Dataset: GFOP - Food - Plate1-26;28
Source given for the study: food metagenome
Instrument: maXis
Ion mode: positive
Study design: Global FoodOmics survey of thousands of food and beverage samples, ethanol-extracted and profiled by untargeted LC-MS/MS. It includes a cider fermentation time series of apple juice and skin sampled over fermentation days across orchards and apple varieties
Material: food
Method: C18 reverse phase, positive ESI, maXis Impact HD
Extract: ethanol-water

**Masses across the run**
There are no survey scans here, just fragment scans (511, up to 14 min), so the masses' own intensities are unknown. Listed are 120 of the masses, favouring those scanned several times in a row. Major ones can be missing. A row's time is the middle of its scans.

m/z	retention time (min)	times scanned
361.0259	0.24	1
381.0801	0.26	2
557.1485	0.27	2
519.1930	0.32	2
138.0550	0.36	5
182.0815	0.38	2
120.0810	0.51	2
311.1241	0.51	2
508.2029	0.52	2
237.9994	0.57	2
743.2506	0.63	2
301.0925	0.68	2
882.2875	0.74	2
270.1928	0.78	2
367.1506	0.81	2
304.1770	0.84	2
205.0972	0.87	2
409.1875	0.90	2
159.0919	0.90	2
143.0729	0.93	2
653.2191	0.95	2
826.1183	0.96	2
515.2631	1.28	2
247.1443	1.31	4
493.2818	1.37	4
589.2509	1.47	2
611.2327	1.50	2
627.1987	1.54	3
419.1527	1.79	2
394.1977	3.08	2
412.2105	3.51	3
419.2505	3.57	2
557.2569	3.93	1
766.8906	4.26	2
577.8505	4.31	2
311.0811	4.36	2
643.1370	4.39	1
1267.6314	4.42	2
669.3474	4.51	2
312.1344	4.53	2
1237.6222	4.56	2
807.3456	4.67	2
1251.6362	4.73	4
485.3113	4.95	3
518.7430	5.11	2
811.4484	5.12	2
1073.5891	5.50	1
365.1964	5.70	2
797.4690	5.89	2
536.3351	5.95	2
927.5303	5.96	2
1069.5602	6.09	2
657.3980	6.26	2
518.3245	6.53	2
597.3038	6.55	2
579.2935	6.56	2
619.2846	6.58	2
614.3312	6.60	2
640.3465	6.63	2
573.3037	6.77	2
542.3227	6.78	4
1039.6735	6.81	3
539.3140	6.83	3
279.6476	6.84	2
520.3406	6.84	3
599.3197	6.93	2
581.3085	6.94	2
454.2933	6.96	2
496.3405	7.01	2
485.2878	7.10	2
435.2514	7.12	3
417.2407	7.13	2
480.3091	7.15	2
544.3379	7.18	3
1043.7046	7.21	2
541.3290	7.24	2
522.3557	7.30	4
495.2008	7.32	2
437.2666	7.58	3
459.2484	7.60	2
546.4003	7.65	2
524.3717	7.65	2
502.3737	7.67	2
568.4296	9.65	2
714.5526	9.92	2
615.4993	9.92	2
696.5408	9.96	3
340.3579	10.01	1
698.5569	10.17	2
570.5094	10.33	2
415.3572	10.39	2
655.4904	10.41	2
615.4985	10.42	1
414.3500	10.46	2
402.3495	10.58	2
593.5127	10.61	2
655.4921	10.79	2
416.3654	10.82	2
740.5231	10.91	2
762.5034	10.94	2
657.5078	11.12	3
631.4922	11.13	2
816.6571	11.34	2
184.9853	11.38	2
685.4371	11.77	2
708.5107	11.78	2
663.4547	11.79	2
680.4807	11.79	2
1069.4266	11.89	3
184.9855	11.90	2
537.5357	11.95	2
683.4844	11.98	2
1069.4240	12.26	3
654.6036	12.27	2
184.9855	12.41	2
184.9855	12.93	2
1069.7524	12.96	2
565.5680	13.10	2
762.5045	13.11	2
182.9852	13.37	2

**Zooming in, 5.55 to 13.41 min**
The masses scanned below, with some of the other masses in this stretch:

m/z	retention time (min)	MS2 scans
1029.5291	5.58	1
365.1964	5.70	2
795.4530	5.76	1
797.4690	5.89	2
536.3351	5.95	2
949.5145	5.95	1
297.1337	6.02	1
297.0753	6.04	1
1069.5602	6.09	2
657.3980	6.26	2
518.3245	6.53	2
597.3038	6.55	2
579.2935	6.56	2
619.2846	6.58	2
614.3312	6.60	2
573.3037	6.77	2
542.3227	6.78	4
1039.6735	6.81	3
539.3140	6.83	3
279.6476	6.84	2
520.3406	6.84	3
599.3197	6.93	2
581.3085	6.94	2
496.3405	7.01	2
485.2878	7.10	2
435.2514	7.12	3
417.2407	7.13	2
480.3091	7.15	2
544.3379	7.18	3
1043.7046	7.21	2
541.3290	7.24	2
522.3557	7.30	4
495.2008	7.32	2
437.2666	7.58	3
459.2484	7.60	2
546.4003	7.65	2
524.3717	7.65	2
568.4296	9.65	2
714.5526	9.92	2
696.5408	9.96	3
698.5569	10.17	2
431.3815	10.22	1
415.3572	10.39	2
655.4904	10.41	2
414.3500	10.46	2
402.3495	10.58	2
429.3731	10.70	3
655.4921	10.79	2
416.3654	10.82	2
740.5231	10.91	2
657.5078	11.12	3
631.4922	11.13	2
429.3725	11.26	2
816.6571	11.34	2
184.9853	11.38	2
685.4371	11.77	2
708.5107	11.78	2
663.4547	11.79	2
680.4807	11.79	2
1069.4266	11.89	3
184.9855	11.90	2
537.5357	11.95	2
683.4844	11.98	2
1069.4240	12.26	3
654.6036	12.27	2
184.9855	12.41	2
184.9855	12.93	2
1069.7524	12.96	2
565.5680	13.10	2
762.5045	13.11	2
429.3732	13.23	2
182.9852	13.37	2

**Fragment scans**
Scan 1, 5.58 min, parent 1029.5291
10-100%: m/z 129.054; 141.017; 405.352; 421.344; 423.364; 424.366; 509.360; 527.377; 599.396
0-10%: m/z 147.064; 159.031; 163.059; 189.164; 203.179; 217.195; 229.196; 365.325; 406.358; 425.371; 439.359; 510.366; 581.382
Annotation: [M+H]+ of C51H80O21; probably Pisumsaponin I, CC1OC(OC2C(OC3C(OC4CCC5(C)C(CCC6(C)C5CC=C5C7CC(C)(C)CC(OC(=O)CC(=O)O)C7(C)CCC56C)C4(C)CO)OC(C(=O)O)C(O)C3O)OC(CO)C(O)C2O)C(O)C(O)C1O or a near isomer. (p = 0.78). Likely class: Prenol lipids. A better scan would help confirm this.
Possible structures for C51H80O21 [M+H]+ (probability): Pisumsaponin I, CC1OC(OC2C(OC3C(OC4CCC5(C)C(CCC6(C)C5CC=C5C7CC(C)(C)CC(OC(=O)CC(=O)O)C7(C)CCC56C)C4(C)CO)OC(C(=O)O)C(O)C3O)OC(CO)C(O)C2O)C(O)C(O)C1O: 0.07; 3-(4'O-Malonyl)Rha(1-2)Gal(1-2)GluA-Soyasaponenol B( NMR), CC1OC(OC2C(OC3C(OC4CCC5(C)C(CCC6(C)C5CC=C5C7CC(C)(C)CC(O)C7(C)CCC56C)C4(C)CO)OC(C(=O)O)C(O)C3O)OC(CO)C(O)C2O)C(O)C(O)C1OC(=O)CC(=O)O: 0.06; something else: 0.87
Annotated peaks: 129.054 C6H9O3+; 163.059 C6H11O5+; 189.164 C14H21+; 217.195 C16H25+; 229.196 C17H25+; 405.352 C30H45+; 423.364 C30H47O+; 439.359 C30H47O2+; 581.382 C36H53O6+; 599.396 C36H55O7+

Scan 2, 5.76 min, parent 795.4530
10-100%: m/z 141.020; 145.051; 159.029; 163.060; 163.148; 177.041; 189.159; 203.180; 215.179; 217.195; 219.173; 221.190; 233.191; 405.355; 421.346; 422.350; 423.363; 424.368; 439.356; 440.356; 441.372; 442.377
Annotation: [M+H]+ of C42H66O14; probably CC1(C)CC(=O)C2(C)CCC3(C)C(=CCC4C5(C)CCC(OC6OC(C(=O)O)C(O)C(O)C6OC6OC(CO)C(O)C(O)C6O)C(C)(CO)C5CCC43C)C2C1 or a near isomer. (p = 0.79).
Annotated peaks: 159.029 C6H7O5+; 163.060 C6H11O5+; 163.148 C12H19+; 203.180 C15H23+; 215.179 C16H23+; 217.195 C16H25+; 221.190 C15H25O+; 421.346 C30H45O+; 423.363 C30H47O+; 439.356 C30H47O2+; 441.372 C30H49O2+

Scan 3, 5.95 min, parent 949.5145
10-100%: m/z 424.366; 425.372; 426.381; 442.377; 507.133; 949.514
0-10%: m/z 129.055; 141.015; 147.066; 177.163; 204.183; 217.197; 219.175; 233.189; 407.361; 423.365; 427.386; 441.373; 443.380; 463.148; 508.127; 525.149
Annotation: Ion formula probably C48H78NaO17+. A better scan would help confirm this.

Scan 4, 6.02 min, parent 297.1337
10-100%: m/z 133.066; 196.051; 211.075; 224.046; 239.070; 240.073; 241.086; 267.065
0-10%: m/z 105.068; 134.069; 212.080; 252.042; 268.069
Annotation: Composition C15H21O6+; not identified further. A better scan would help confirm this.

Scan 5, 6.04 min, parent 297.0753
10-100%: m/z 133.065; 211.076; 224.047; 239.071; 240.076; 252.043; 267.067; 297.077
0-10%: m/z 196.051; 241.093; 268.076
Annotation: [M+H]+ of C17H12O5; a weak lead is Pseudobaptigenin methyl ether, COc1ccc2c(=O)c(-c3ccc4c(c3)OCO4)coc2c1 or something close to it. (p = 0.50). Likely class: Isoflavonoids.
Possible structures for C17H12O5 [M+H]+ (probability): Pseudobaptigenin methyl ether, COc1ccc2c(=O)c(-c3ccc4c(c3)OCO4)coc2c1: 0.27; something else: 0.73
Annotated peaks: 133.065 C9H9O+; 211.076 C14H11O2+ (C3H2O3 lost); 224.047 C14H8O3+•; 239.071 C15H11O3+ (C2H2O2 lost); 297.077 precursor

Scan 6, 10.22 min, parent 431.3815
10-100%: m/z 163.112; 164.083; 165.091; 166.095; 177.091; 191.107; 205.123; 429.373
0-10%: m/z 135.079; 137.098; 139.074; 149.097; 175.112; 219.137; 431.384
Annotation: Low-mass fragments fit 163.112 C11H15O+, 149.097 C10H13O+.

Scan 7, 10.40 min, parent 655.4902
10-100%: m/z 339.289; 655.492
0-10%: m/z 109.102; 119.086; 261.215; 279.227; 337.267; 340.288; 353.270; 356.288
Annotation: Ion formula probably C39H68NaO6+. A better scan would help confirm this.

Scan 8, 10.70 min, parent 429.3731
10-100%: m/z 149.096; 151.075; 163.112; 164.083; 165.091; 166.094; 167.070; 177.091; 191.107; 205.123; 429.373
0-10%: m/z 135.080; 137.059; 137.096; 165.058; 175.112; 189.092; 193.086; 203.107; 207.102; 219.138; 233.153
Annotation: Ion formula probably C29H49O2+. (p = 0.58).
Annotated peaks: 137.059 C8H9O2+; 137.096 C9H13O+; 149.096 C10H13O+; 151.075 C9H11O2+; 163.112 C11H15O+; 164.083 C10H12O2+•; 165.091 C10H13O2+; 175.112 C12H15O+; 177.091 C11H13O2+; 191.107 C12H15O2+; 203.107 C13H15O2+; 205.123 C13H17O2+; 219.138 C14H19O2+; 233.153 C15H21O2+; 429.373 precursor

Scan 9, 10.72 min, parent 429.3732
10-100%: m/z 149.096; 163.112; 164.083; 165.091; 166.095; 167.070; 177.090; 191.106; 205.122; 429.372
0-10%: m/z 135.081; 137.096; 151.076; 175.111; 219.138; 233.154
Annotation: Ion C29H49O2+, likely [M+H]+ of C29H48O2; structure open. (p = 0.73). Likely class: Prenol lipids.
Annotated peaks: 137.096 C9H13O+; 149.096 C10H13O+; 151.076 C9H11O2+; 163.112 C11H15O+; 164.083 C10H12O2+•; 165.091 C10H13O2+; 175.111 C12H15O+; 177.090 C11H13O2+; 191.106 C12H15O2+; 205.122 C13H17O2+; 219.138 C14H19O2+; 233.154 C15H21O2+; 429.372 precursor

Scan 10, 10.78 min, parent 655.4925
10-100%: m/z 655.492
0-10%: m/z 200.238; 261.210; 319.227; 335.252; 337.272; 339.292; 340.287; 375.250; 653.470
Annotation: Ion formula probably C39H68NaO6+. A better scan would help confirm this.

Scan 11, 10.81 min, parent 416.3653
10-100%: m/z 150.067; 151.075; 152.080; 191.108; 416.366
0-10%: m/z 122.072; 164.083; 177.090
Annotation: Candidate ion formulas, none certain: C24H51NO2P+ 0.17.

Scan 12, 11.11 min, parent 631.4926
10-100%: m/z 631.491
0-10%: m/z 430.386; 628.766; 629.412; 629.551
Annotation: Composition C37H68NaO6+; not identified further. A better scan would help confirm this.

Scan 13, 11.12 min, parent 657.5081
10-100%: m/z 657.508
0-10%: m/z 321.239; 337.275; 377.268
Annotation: Ion C39H70NaO6+, likely [M+Na]+ of C39H70O6; structure open.

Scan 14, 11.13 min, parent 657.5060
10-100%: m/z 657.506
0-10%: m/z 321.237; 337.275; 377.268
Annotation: Ion C39H70NaO6+, likely [M+Na]+ of C39H70O6; structure open.

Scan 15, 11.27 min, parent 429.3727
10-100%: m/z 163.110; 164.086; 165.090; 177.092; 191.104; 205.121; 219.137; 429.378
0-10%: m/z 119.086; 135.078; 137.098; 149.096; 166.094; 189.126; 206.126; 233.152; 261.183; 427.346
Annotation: Composition C29H49O2+; not identified further. (p = 0.96). Likely class: Prenol lipids. A better scan would help confirm this.
Possible structures for C29H48O2 [M+H]+ (probability): Cc1c(C)c2c(c(C)c1O)CCC(C)(C=CCC(C)CCCC(C)CCCC(C)C)O2: 0.23; something else: 0.77
Annotated peaks: 119.086 C9H11+; 149.096 C10H13O+; 165.090 C10H13O2+; 177.092 C11H13O2+; 429.378 precursor

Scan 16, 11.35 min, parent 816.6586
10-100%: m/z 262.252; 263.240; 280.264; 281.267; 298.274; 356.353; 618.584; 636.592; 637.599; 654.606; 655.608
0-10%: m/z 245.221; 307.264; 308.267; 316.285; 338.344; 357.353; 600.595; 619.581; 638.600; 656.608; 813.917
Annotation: A weak lead: HexCer 40:1;O4, C46H89NO10, [M+H]+. (p = 0.67).
Annotated peaks: 280.264 C18H34NO+; 298.274 C18H36NO2+; 307.264 C20H35O2+; 316.285 C18H38NO3+; 356.353 C22H46NO2+; 600.595 C37H78NO4+; 618.584 C40H76NO3+; 619.581 C44H75O+; 636.592 C40H78NO4+; 654.606 C40H80NO5+

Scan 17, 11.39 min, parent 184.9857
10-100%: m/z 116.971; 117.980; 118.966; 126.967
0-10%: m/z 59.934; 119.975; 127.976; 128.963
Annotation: Reads as inorganic or metal-containing ion. (p = 0.80)

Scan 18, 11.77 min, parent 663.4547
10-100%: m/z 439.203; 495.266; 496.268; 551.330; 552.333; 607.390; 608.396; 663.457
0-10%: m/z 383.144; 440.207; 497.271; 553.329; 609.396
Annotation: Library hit: Tris(2,4-di-tert-butylphenyl)phosphate; C42H63O4P; [M+H]+; CC(C)(C)c1ccc(OP(=O)(Oc2ccc(C(C)(C)C)cc2C(C)(C)C)Oc2ccc(C(C)(C)C)cc2C(C)(C)C)c(C(C)(C)C)c1. Class: Organic acids and derivatives / Organic phosphoric acids and derivatives.
Annotated peaks: 439.203 C26H32O4P+; 495.266 C30H40O4P+; 551.330 C34H48O4P+; 607.390 C38H56O4P+ (C4H8 lost); 663.457 precursor

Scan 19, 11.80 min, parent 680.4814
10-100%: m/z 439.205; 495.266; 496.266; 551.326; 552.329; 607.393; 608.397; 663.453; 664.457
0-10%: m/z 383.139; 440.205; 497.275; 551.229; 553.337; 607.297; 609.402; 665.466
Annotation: Elutes with scan 18, and the two masses fit one molecule, C42H63O4P, as [M+H]+ there and [M+NH4]+ here. Likely Tris(2,4-di-tert-butylphenyl)phosphate, CC(C)(C)c1ccc(OP(=O)(Oc2ccc(C(C)(C)C)cc2C(C)(C)C)Oc2ccc(C(C)(C)C)cc2C(C)(C)C)c(C(C)(C)C)c1 (C42H63O4P, [M+NH4]+). (p = 0.80). Likely class: Organic phosphoric acids and derivatives.
Possible structures for C42H63O4P [M+NH4]+ (probability): Tris(2,4-di-tert-butylphenyl)phosphate, CC(C)(C)c1ccc(OP(=O)(Oc2ccc(C(C)(C)C)cc2C(C)(C)C)Oc2ccc(C(C)(C)C)cc2C(C)(C)C)c(C(C)(C)C)c1: 0.80; something else: 0.20
Annotated peaks: 439.205 C26H32O4P+; 495.266 C30H40O4P+; 607.393 C38H56O4P+ (C4H11N lost); 663.453 C42H64O4P+ (NH3 lost)

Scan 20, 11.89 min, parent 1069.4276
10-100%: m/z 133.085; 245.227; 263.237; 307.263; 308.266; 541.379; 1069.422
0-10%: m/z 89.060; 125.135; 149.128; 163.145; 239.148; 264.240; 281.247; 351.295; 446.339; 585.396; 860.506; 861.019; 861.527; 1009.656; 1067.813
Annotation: Low-mass fragments fit 89.060 C4H9O2+.

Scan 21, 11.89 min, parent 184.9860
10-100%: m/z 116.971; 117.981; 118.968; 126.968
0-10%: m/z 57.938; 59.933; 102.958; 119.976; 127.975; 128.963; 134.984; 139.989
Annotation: Reads as inorganic or metal-containing ion. (p = 0.80)

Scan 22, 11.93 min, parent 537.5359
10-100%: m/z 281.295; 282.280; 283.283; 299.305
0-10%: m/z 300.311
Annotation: [M+H]+ of C34H68N2O2; a weak lead is N-[2-(hexadecanoylamino)ethyl]hexadecanamide, CCCCCCCCCCCCCCCC(=O)NCCNC(=O)CCCCCCCCCCCCCCC or something close to it. (p = 0.68). Likely class: Fatty Acyls.
Annotated peaks: 281.295 C18H37N2+; 282.280 C18H36NO+

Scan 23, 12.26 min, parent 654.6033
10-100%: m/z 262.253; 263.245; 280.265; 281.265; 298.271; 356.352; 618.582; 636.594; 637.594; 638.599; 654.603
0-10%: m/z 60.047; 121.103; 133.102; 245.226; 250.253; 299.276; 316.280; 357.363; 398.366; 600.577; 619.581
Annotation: Mass differences fit H2O to 636.594, 2 H2O to 618.582.

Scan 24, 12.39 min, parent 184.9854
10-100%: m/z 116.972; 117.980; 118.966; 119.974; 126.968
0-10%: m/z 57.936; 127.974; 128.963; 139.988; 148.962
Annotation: Reads as inorganic or metal-containing ion. (p = 0.80)

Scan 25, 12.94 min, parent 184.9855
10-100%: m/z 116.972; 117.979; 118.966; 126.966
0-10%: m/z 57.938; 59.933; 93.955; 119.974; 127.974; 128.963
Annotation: Reads as inorganic or metal-containing ion. (p = 0.80)

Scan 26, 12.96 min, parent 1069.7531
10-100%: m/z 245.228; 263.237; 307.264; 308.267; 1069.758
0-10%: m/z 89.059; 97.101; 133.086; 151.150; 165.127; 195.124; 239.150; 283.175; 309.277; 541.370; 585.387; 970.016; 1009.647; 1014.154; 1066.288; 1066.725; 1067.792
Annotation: Low-mass fragments fit 133.086 C6H13O3+, 89.059 C4H9O2+.

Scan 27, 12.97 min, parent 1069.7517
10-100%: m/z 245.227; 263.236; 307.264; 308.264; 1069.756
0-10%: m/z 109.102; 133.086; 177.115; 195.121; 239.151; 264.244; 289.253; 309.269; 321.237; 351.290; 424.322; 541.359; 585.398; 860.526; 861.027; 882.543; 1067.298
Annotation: Low-mass fragments fit 133.086 C6H13O3+, 109.102 C8H13+.

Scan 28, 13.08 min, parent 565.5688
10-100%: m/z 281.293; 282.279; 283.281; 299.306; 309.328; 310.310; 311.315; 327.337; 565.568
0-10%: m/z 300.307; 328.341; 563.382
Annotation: [M+H]+ of C36H72N2O2; a weak lead is N-[2-(hexadecanoylamino)ethyl]octadecanamide, CCCCCCCCCCCCCCCCCC(=O)NCCNC(=O)CCCCCCCCCCCCCCC or something close to it. (p = 0.64). Likely class: Fatty Acyls.
Annotated peaks: 282.279 C18H36NO+; 299.306 C18H39N2O+; 309.328 C20H41N2+; 310.310 C20H40NO+; 327.337 C20H43N2O+; 565.568 precursor

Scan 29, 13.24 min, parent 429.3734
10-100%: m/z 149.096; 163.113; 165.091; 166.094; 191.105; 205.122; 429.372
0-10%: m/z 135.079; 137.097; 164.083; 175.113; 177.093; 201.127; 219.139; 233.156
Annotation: Composition C29H49O2+; not identified further. A better scan would help confirm this. (p = 0.97).
Annotated peaks: 149.096 C10H13O+; 165.091 C10H13O2+; 201.127 C14H17O+; 205.122 C13H17O2+; 429.372 precursor

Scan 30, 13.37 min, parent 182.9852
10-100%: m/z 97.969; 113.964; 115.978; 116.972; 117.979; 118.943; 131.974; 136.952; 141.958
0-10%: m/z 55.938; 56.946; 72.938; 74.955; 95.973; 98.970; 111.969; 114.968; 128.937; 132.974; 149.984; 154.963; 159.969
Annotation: Reads as inorganic or metal-containing ion. (p = 0.80)

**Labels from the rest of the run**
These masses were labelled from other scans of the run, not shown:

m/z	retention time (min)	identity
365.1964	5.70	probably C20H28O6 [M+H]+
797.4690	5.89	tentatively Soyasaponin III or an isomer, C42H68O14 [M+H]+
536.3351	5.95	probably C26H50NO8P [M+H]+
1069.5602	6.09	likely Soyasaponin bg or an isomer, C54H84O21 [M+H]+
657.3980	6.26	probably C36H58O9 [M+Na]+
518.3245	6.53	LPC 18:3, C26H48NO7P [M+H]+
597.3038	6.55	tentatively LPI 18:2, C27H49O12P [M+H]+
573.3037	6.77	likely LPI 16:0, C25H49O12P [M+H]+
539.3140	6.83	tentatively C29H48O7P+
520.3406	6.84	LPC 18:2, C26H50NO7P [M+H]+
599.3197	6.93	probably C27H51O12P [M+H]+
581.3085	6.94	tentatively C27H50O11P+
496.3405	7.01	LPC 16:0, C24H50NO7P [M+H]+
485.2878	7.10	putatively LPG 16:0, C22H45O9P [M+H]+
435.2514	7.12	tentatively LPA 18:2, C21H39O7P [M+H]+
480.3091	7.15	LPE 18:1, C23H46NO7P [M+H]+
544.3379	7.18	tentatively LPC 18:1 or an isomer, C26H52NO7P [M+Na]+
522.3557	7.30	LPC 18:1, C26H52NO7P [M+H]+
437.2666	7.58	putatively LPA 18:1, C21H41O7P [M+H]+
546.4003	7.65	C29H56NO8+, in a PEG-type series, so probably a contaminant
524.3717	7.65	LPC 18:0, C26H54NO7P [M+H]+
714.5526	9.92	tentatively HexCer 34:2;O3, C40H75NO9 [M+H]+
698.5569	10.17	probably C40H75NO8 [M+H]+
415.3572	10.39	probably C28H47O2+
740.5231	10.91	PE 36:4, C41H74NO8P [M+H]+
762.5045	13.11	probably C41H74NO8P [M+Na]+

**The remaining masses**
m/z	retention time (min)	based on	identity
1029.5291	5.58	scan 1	likely Pisumsaponin I or an isomer, C51H80O21 [M+H]+
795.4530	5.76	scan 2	likely CC1(C)CC(=O)C2(C)CCC3(C)C(=CCC4C5(C)CCC(OC6OC(C(=O)O)C(O)C(O)C6OC6OC(CO)C(O)C(O)C6O)C(C)(CO)C5CCC43C)C2C1 or an isomer, C42H66O14 [M+H]+
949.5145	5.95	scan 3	tentatively C48H78NaO17+
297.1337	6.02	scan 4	probably C15H21O6+
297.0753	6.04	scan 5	tentatively Pseudobaptigenin methyl ether or an isomer, C17H12O5 [M+H]+
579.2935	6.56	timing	probably [M+H-H2O]+ of the molecule that gives 597.3038 (tentatively LPI 18:2)
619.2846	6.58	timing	probably [M+Na]+ of the molecule that gives 597.3038 (tentatively LPI 18:2)
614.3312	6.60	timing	probably [M+NH4]+ of the molecule that gives 597.3038 (tentatively LPI 18:2)
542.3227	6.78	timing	probably [M+Na]+ of the molecule that gives 520.3406 (LPC 18:2)
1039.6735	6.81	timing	probably [2M+H]+ of the molecule that gives 520.3406 (LPC 18:2)
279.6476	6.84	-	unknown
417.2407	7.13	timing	probably [M+H-H2O]+ of the molecule that gives 435.2514 (tentatively LPA 18:2)
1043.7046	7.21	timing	probably [2M+H]+ of the molecule that gives 544.3379 (tentatively LPC 18:1 or an isomer)
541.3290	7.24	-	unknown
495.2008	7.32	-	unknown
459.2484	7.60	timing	probably [M+Na]+ of the molecule that gives 437.2666 (putatively LPA 18:1)
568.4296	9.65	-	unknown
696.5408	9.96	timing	probably [M+H-H2O]+ of the molecule that gives 714.5526 (tentatively HexCer 34:2;O3)
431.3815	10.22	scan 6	unknown
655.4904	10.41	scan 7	tentatively C39H68NaO6+
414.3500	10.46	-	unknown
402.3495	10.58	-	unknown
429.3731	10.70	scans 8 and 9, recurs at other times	probably C29H48O2 [M+H]+ (perhaps background, or a peak's tail)
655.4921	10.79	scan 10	tentatively C39H68NaO6+
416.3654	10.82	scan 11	unknown
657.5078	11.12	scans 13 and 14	probably C39H70O6 [M+Na]+
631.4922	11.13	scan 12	probably C37H68NaO6+
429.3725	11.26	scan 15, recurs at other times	probably C29H49O2+ (perhaps background, or a peak's tail)
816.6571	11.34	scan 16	tentatively HexCer 40:1;O4, C46H89NO10 [M+H]+
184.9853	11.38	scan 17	probably an inorganic or metal-containing ion
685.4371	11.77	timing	probably [M+Na]+ of the molecule that gives 663.4547 (putatively Tris(2,4-di-tert-butylphenyl)phosphate), usually a lab contaminant
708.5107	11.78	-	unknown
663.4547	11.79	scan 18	putatively Tris(2,4-di-tert-butylphenyl)phosphate, C42H63O4P [M+H]+, usually a lab contaminant
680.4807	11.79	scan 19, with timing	probably [M+NH4]+ of the molecule that gives 663.4547 (putatively Tris(2,4-di-tert-butylphenyl)phosphate), usually a lab contaminant
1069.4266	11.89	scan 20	unknown
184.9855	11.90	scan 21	probably an inorganic or metal-containing ion
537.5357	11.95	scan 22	tentatively N-[2-(hexadecanoylamino)ethyl]hexadecanamide or an isomer, C34H68N2O2 [M+H]+, usually a lab contaminant
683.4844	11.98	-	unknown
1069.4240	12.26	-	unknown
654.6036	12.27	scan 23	unknown
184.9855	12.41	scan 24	probably an inorganic or metal-containing ion
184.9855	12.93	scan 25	probably an inorganic or metal-containing ion
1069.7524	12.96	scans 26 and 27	unknown
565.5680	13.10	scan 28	tentatively N-[2-(hexadecanoylamino)ethyl]octadecanamide or an isomer, C36H72N2O2 [M+H]+, usually a lab contaminant
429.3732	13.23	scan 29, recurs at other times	probably C29H49O2+ (perhaps background, or a peak's tail)
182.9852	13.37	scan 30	probably an inorganic or metal-containing ion

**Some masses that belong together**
- At 6.55 min, 4 masses probably come from one molecule, tentatively LPI 18:2 (C27H49O12P): 597.3038 [M+H]+, 619.2846 [M+Na]+, 614.3312 [M+NH4]+ and 579.2935 [M+H-H2O]+.
- At 6.84 min, 3 masses probably come from one molecule, LPC 18:2 (C26H50NO7P): 520.3406 [M+H]+, 542.3227 [M+Na]+ and 1039.6735 [2M+H]+.
- At 7.12 min, 2 masses probably come from one molecule, tentatively LPA 18:2 (C21H39O7P): 435.2514 [M+H]+ and 417.2407 [M+H-H2O]+.
- At 7.18 min, 2 masses probably come from one molecule, tentatively LPC 18:1 or an isomer (C26H52NO7P): 544.3379 [M+Na]+ and 1043.7046 [2M+H]+.
- At 7.58 min, 2 masses probably come from one molecule, putatively LPA 18:1 (C21H41O7P): 437.2666 [M+H]+ and 459.2484 [M+Na]+.
- At 9.92 min, 2 masses probably come from one molecule, tentatively HexCer 34:2;O3 (C40H75NO9): 714.5526 [M+H]+ and 696.5408 [M+H-H2O]+.
- At 11.79 min, 3 masses probably come from one molecule, putatively Tris(2,4-di-tert-butylphenyl)phosphate (C42H63O4P), usually a lab contaminant: 663.4547 [M+H]+, 685.4371 [M+Na]+ and 680.4807 [M+NH4]+.